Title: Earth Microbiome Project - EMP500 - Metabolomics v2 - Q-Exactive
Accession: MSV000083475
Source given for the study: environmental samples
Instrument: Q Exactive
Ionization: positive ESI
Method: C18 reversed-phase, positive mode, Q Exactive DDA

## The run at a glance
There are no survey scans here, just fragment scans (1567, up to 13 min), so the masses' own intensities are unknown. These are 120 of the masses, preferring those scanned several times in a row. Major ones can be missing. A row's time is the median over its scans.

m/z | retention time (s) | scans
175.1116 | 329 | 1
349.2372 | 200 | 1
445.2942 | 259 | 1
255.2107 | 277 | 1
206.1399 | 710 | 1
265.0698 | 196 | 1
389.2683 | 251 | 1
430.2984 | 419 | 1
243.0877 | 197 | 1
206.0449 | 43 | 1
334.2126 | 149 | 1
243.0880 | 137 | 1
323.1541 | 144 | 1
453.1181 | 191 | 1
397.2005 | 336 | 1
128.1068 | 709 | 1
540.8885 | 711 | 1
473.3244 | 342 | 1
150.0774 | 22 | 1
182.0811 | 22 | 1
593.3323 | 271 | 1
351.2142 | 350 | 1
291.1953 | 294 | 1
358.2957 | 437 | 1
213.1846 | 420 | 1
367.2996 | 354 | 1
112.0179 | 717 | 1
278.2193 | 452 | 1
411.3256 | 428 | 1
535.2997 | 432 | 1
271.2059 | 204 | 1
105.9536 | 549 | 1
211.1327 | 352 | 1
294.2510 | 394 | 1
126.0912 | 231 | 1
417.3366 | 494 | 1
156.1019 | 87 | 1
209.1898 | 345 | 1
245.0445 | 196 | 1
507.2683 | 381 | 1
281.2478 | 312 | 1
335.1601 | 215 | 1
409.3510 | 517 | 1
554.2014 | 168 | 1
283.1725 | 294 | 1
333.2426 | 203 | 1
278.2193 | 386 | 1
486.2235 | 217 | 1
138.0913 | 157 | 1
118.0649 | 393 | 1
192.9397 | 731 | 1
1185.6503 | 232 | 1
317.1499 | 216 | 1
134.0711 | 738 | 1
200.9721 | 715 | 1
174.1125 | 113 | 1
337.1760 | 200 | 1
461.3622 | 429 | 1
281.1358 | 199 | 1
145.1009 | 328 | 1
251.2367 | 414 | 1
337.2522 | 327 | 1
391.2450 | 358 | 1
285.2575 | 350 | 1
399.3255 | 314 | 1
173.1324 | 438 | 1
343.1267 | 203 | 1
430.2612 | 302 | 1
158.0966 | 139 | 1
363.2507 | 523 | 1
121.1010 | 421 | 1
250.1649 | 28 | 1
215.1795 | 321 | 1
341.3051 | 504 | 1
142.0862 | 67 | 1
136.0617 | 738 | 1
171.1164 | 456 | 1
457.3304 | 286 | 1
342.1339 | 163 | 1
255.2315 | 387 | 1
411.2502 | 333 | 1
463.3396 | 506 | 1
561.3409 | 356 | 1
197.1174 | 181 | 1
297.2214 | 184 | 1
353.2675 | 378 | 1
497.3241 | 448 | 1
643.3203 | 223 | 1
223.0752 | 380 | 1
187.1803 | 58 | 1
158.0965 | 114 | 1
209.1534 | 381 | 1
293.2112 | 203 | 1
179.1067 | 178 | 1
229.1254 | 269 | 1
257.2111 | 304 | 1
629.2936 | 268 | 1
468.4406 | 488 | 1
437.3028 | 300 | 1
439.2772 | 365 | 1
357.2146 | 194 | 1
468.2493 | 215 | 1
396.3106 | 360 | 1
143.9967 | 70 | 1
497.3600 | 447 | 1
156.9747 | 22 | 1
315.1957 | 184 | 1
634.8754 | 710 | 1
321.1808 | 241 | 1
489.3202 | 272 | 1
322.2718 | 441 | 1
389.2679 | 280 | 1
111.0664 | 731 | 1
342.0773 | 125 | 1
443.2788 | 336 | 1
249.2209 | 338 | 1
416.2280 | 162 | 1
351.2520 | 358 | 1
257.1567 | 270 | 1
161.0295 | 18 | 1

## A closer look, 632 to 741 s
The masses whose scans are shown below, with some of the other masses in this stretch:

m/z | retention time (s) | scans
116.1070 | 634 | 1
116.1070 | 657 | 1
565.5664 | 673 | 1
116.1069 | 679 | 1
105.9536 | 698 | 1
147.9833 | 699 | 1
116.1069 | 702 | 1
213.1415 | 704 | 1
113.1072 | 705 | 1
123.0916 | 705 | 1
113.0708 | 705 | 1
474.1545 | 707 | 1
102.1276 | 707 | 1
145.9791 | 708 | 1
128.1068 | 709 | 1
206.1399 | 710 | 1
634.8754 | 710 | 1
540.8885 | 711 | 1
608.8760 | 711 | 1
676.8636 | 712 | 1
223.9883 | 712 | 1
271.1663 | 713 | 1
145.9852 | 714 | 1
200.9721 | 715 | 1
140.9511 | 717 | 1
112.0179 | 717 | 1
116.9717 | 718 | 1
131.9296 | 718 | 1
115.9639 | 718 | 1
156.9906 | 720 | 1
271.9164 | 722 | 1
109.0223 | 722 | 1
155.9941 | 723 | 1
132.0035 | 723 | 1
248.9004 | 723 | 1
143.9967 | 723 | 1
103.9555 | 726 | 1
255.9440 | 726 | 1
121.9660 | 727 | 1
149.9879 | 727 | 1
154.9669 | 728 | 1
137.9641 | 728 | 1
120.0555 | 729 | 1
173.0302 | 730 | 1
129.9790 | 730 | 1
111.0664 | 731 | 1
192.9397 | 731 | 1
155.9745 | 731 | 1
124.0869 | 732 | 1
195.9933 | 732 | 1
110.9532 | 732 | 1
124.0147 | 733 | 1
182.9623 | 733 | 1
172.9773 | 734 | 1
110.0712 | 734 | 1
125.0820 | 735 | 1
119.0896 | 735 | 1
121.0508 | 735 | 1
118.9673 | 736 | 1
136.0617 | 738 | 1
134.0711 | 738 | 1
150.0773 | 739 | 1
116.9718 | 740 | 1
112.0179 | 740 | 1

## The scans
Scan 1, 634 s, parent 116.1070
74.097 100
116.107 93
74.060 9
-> The ion is C6H14NO+. Confidence 1.00.
Peaks: 74.060: C3H8NO+ (loss of C3H6) | 74.097: C4H12N+ (loss of C2H2O) | 116.107: C6H14NO+ (precursor)

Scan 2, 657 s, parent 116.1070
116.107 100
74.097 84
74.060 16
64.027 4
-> The ion is C6H14NO+. Confidence 1.00. Class: Carboxylic acids and derivatives.
Peaks: 74.060: C3H8NO+ (loss of C3H6) | 74.097: C4H12N+ (loss of C2H2O) | 116.107: C6H14NO+ (precursor)

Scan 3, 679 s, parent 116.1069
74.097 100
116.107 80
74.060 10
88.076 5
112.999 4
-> The ion is C6H14NO+. Confidence 1.00.
Peaks: 74.060: C3H8NO+ (loss of C3H6) | 74.097: C4H12N+ (loss of C2H2O) | 88.076: C4H10NO+ (loss of C2H4) | 116.107: C6H14NO+ (precursor)

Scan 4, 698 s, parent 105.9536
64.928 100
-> Likely inorganic or metal-containing ion. Confidence 0.65.

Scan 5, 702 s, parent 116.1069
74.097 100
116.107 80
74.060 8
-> The ion is C6H14NO+. Confidence 1.00.
Peaks: 74.060: C3H8NO+ (loss of C3H6) | 74.097: C4H12N+ (loss of C2H2O) | 116.107: C6H14NO+ (precursor)

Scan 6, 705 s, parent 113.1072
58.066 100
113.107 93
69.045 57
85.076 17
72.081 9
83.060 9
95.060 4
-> Ion C6H13N2+, likely [M+H]+ of C6H12N2; structure open. Confidence 0.81. Class: Organonitrogen compounds.
Peaks: 58.066: C3H8N+ (loss of C3H5N) | 69.045: C3H5N2+ (loss of C3H8) | 72.081: C4H10N+ (loss of C2H3N) | 83.060: C4H7N2+ (loss of C2H6) | 85.076: C4H9N2+ (loss of C2H4) | 113.107: C6H13N2+ (precursor)
Candidates for C6H13N2 [M]+, with the chance of each: cyanomethyl-ethyl-dimethylazanium, CC[N+](C)(C)CC#N 0.15 | other 0.85

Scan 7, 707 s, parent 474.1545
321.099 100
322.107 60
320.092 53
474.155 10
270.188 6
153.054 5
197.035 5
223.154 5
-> Candidate ion formulas, none certain: C27H24NO7+, score 0.89. If right, neutral C27H23NO7, [M+H]+. Under C27H24NO7+: fragments: 322.107 C19H16NO4+, 320.092 C19H14NO4+, 153.054 C8H9O3+.

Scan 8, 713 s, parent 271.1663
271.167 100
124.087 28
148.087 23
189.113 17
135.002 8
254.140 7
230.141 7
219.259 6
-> Best ion formula, uncertain: C14H19N6+. Confidence 0.58.
Peaks: 124.087: C6H10N3+ | 148.087: C8H10N3+ | 189.113: C10H13N4+ (loss of C4H6N2) | 254.140: C14H16N5+ (loss of NH3) | 271.167: C14H19N6+ (precursor)

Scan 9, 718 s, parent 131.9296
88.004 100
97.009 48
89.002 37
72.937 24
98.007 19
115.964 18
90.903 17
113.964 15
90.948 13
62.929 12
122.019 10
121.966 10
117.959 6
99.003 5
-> Likely iron adduct ion: FeC2H3NCl+. This scan alone may not settle the call. Confidence 0.95.

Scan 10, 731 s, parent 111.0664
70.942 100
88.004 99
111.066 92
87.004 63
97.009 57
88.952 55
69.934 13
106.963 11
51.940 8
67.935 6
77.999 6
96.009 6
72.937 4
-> Best ion formula, uncertain: C4H7N4+. Some main peaks are unassigned, so the spectrum may be mixed.

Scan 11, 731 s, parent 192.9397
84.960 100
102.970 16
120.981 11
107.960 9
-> Likely inorganic or metal-containing ion. Confidence 0.80.

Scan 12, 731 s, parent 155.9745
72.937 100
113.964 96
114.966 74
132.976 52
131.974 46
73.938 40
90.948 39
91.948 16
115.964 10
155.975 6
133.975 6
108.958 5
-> Likely inorganic or metal-containing ion. Confidence 0.80.

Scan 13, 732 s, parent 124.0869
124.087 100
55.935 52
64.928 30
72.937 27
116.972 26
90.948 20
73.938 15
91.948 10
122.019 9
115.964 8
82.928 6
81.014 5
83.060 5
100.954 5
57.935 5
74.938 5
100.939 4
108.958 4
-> Likely inorganic or metal-containing ion. Confidence 0.80.

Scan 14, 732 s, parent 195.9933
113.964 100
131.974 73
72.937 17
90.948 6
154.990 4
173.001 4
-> Likely inorganic or metal-containing ion. Confidence 0.80.

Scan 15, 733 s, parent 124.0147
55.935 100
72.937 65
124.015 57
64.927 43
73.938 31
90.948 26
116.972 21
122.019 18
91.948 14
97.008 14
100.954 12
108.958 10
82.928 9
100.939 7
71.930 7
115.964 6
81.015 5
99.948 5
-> Likely inorganic or metal-containing ion. Confidence 0.80.

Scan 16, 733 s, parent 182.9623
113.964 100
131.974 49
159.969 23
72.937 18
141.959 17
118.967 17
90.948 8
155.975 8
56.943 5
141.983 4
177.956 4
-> Likely inorganic or metal-containing ion. Confidence 0.80.

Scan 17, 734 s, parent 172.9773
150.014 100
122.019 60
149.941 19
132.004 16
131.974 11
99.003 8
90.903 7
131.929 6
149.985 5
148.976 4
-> Likely inorganic or metal-containing ion. Confidence 0.80.

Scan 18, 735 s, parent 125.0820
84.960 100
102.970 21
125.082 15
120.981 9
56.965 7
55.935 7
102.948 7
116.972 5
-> Likely inorganic or metal-containing ion. Confidence 0.80.

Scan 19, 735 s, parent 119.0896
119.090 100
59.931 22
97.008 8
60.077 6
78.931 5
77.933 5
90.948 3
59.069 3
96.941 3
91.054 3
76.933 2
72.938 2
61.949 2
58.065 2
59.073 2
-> Mass differences fit C2H4O2 to 59.069.

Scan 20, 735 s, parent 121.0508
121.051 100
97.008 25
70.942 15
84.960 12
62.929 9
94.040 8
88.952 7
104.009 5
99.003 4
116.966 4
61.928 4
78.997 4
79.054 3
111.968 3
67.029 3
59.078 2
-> Best ion formula, uncertain: C5H5N4+.

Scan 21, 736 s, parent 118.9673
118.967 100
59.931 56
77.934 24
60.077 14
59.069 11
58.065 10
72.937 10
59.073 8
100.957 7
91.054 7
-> Likely inorganic or metal-containing ion. This scan alone may not settle the call. Confidence 0.78.

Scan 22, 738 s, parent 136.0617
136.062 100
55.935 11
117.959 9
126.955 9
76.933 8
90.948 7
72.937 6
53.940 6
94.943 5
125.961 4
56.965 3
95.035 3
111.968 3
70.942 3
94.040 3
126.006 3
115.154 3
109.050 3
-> Likely inorganic or metal-containing ion. Confidence 0.80.

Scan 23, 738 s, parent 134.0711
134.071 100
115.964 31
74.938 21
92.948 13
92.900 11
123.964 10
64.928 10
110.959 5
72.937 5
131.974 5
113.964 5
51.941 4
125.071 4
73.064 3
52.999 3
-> Likely inorganic or metal-containing ion. Confidence 0.80.

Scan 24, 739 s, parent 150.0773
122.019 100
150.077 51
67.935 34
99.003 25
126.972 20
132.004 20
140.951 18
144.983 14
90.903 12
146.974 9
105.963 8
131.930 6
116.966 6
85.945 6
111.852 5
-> Likely inorganic or metal-containing ion. This scan alone may not settle the call. Confidence 0.78.

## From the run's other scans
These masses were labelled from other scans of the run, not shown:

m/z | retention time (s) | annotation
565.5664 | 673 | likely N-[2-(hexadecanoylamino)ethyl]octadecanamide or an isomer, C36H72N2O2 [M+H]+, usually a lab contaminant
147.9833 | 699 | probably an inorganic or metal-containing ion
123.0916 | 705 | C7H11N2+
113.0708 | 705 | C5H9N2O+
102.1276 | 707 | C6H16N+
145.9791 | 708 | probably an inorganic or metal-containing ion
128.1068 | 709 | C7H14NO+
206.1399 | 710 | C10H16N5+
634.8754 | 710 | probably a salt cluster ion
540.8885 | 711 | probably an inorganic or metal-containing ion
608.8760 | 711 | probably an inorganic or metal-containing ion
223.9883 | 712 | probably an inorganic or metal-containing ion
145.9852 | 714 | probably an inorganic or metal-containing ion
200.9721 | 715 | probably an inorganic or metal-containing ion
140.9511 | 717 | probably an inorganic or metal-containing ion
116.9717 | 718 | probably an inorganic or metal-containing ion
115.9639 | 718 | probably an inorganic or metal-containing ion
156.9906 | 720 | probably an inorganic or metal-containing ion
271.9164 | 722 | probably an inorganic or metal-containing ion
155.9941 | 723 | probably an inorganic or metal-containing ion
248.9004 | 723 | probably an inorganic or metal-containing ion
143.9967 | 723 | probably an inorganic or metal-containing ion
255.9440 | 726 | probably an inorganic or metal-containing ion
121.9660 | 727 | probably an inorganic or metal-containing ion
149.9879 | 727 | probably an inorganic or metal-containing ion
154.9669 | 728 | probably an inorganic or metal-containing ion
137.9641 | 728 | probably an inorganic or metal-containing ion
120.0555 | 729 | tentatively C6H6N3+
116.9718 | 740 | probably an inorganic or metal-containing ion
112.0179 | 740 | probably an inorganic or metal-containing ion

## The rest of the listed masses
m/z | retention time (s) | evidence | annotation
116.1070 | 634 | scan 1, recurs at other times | C6H14NO+ (perhaps background, or a peak's tail)
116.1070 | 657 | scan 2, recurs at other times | C6H14NO+ (perhaps background, or a peak's tail)
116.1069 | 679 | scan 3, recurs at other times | C6H14NO+ (perhaps background, or a peak's tail)
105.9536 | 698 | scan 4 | probably an inorganic or metal-containing ion
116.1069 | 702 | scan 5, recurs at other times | C6H14NO+ (perhaps background, or a peak's tail)
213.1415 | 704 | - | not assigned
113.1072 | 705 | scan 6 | probably C6H12N2 [M+H]+
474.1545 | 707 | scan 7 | not assigned
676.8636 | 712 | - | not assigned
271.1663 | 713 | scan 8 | tentatively C14H19N6+
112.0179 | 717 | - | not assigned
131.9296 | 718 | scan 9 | probably an iron adduct ion
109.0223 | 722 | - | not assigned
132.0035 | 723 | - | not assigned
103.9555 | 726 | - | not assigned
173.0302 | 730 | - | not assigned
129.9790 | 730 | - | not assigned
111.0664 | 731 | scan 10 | tentatively C4H7N4+ (the spectrum may be mixed)
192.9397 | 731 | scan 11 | probably an inorganic or metal-containing ion
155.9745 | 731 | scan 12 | probably an inorganic or metal-containing ion
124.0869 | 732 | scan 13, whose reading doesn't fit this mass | not assigned
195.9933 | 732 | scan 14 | probably an inorganic or metal-containing ion
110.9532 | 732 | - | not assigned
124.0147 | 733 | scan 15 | probably an inorganic or metal-containing ion
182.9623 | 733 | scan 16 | probably an inorganic or metal-containing ion
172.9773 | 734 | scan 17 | probably an inorganic or metal-containing ion
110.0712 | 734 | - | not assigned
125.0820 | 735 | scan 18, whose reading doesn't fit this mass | not assigned
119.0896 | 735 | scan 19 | not assigned
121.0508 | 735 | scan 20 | tentatively C5H5N4+
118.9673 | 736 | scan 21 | probably an inorganic or metal-containing ion
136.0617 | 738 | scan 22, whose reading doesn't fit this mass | not assigned
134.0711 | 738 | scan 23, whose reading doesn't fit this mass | not assigned
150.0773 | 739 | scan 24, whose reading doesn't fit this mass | not assigned